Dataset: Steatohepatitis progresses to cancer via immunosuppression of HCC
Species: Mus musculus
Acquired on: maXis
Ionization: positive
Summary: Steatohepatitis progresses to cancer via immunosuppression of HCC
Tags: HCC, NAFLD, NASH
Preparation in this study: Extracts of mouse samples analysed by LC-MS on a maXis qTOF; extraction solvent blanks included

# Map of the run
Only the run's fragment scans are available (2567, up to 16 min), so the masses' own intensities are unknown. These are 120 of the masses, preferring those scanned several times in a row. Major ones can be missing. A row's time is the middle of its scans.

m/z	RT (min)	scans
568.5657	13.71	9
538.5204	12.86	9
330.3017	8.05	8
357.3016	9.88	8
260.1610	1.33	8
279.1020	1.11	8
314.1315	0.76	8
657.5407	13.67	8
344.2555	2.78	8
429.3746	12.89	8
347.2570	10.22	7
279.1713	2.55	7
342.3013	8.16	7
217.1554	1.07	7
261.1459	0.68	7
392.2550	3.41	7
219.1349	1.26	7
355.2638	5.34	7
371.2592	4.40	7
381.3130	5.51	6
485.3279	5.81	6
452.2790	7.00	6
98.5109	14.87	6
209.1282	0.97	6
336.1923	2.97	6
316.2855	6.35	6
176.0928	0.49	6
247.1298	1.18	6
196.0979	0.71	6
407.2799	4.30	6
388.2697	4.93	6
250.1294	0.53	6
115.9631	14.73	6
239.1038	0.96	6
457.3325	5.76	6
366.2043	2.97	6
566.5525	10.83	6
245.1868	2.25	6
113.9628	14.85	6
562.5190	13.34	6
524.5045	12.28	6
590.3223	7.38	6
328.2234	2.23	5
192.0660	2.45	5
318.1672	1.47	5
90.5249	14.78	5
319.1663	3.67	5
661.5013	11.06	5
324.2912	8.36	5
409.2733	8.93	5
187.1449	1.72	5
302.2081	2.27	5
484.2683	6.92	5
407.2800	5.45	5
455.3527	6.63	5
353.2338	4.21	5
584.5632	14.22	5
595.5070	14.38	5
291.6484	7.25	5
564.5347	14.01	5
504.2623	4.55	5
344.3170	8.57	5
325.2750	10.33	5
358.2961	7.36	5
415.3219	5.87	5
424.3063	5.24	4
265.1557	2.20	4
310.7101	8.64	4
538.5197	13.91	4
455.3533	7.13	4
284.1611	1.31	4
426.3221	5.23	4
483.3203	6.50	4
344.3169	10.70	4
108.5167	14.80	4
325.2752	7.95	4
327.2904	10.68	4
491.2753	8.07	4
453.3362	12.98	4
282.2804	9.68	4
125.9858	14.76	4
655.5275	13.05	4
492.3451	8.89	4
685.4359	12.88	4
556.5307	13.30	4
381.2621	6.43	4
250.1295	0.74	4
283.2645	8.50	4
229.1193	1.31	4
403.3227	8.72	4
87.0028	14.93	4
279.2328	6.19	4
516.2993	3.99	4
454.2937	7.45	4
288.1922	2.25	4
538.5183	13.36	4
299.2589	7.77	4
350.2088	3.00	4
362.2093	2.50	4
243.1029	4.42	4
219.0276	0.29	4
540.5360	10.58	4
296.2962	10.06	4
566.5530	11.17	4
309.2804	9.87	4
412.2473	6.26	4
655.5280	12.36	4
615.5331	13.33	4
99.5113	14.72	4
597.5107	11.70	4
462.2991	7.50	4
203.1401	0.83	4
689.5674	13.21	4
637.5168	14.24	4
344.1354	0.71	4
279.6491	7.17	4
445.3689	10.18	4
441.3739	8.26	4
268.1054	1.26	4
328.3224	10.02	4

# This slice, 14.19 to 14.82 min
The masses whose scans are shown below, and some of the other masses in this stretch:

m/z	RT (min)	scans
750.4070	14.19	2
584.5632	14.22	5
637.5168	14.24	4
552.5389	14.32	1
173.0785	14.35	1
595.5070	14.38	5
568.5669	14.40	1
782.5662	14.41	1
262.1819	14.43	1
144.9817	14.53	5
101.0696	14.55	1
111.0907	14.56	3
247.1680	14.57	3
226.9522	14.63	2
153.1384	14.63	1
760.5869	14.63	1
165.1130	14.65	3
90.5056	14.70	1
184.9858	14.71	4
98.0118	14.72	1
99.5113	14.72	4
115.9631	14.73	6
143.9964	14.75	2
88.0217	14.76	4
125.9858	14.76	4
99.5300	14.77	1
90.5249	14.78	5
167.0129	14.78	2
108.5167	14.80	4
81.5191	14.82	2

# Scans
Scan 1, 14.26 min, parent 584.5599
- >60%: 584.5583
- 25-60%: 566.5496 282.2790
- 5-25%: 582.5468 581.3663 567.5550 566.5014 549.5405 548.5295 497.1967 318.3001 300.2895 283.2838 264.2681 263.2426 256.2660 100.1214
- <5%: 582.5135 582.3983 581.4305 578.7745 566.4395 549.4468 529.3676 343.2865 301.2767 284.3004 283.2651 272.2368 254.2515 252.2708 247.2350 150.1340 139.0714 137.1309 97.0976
The ion is C36H74NO4+. (p = 0.96).
Peak formulas, by exact mass: 584.5583 C36H74NO4+ precursor; 566.5496 C36H72NO3+; 343.2865 C20H39O4+; 318.3001 C18H40NO3+; 300.2895 C18H38NO2+; 283.2651 C18H35O2+; 282.2790 C18H36NO+; 272.2368 C19H30N+; 264.2681 C18H34N+

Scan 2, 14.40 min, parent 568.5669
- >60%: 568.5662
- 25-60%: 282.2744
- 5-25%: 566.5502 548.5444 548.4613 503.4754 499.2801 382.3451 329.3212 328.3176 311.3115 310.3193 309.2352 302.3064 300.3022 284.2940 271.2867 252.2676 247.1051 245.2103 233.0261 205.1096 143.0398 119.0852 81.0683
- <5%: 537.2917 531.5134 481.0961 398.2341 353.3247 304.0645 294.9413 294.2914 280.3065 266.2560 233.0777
Best ion formula, uncertain: C36H74NO3+.

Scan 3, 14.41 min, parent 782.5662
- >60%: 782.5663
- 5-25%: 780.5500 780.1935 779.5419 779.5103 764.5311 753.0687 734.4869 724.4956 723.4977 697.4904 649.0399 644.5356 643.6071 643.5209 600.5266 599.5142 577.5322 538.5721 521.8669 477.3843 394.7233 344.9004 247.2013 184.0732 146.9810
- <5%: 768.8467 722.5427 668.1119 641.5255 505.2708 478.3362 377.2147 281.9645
Best ion formula, uncertain: C42H82NNaO8P+. (p = 0.58).
Peak formulas, by exact mass: 782.5663 C42H82NNaO8P+ precursor; 723.4977 C39H73NaO8P+; 722.5427 C40H78NNaO6P+; 247.2013 C15H28NaO+; 146.9810 C2H5NaO4P+

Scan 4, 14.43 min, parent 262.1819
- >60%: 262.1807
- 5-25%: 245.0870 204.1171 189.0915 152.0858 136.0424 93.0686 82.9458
Best ion formula, uncertain: C16H24NO2+. A better scan would help confirm this.

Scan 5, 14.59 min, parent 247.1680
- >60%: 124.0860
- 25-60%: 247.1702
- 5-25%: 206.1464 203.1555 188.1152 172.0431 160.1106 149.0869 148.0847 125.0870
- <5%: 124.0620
Best ion formula, uncertain: C12H19N6+. A better scan would help confirm this. (p = 0.86).
Peak formulas, by exact mass: 124.0860 C6H10N3+

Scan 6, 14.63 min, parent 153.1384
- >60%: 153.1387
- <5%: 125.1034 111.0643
Best ion formula, uncertain: C9H17N2+. A better scan would help confirm this.

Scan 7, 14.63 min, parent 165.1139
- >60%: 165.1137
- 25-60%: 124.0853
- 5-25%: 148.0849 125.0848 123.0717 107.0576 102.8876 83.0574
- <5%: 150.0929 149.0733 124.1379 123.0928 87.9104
The ion is C8H13N4+. A better scan would help confirm this.

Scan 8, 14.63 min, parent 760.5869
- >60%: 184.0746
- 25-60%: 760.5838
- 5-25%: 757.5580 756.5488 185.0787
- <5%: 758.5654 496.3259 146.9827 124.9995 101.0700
Likely formula C42H82NO8P ([M+H]+, ion C42H83NO8P+). (p = 0.93). Likely class: Glycerophospholipids.
Peak formulas, by exact mass: 760.5838 C42H83NO8P+ precursor; 124.9995 C2H6O4P+

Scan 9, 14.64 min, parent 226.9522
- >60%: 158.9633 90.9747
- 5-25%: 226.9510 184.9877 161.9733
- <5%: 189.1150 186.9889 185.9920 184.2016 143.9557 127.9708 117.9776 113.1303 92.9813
Reads as salt cluster ion. (p = 0.80)

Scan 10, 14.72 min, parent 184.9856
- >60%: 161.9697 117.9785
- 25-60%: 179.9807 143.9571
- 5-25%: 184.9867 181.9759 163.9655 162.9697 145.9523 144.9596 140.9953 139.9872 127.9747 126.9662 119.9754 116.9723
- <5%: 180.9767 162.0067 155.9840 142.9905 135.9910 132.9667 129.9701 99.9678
Reads as inorganic or metal-containing ion. (p = 0.80)

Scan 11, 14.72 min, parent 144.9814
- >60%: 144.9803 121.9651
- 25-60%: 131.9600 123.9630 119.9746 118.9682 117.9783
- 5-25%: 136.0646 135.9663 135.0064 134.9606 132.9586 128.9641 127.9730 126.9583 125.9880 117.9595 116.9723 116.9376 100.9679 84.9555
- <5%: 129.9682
Reads as inorganic or metal-containing ion. (p = 0.80)

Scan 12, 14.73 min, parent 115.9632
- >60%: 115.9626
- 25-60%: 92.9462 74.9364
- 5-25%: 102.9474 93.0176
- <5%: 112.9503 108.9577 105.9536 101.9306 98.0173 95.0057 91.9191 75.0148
Reads as inorganic or metal-containing ion. A better scan would help confirm this. (p = 0.75)

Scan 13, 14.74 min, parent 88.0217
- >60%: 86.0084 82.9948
Best ion formula, uncertain: C3H6NS+. A better scan would help confirm this.

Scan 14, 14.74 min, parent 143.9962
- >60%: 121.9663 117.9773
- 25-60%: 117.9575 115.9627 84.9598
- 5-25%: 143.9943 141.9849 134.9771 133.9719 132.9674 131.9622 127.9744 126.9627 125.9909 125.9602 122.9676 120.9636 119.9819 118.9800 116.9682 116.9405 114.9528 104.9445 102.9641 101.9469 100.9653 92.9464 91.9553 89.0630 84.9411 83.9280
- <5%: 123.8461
Reads as inorganic or metal-containing ion. (p = 0.80)

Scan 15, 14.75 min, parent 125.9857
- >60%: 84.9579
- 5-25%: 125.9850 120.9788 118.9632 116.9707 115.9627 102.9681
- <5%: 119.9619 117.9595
Reads as inorganic or metal-containing ion. (p = 0.80)

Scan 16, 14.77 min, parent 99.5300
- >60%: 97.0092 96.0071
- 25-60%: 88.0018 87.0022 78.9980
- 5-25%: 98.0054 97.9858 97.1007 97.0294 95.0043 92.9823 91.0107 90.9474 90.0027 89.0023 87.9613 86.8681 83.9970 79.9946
No annotation.

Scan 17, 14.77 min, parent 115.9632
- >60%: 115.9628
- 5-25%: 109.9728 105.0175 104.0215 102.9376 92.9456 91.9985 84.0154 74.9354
Reads as inorganic or metal-containing ion. A better scan would help confirm this. (p = 0.55)

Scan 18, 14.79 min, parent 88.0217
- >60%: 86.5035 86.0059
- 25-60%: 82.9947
The ion is C3H6NS+.

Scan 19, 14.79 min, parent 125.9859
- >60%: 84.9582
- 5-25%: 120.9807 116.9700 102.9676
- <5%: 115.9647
Reads as inorganic or metal-containing ion. (p = 0.80)

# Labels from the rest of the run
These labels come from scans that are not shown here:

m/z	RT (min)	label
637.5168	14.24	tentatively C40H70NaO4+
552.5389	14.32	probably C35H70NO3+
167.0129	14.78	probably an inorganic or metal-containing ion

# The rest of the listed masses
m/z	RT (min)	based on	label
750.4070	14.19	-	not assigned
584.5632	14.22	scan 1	C36H74NO4+
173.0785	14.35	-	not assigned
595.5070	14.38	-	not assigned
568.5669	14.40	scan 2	tentatively C36H74NO3+
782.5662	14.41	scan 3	tentatively C42H82NNaO8P+
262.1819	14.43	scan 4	tentatively C16H24NO2+
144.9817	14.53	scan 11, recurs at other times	probably an inorganic or metal-containing ion (perhaps background, or a peak's tail)
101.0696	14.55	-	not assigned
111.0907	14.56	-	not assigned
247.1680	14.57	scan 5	tentatively C12H19N6+
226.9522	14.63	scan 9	probably a salt cluster ion
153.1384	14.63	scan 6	tentatively C9H17N2+
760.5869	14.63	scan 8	probably C42H82NO8P [M+H]+
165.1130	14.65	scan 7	probably C8H13N4+
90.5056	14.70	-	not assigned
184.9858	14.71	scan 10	probably an inorganic or metal-containing ion
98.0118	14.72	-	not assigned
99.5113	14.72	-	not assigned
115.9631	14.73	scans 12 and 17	probably an inorganic or metal-containing ion
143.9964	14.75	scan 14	probably an inorganic or metal-containing ion
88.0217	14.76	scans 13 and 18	tentatively C3H6NS+
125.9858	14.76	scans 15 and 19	probably an inorganic or metal-containing ion
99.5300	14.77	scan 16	not assigned
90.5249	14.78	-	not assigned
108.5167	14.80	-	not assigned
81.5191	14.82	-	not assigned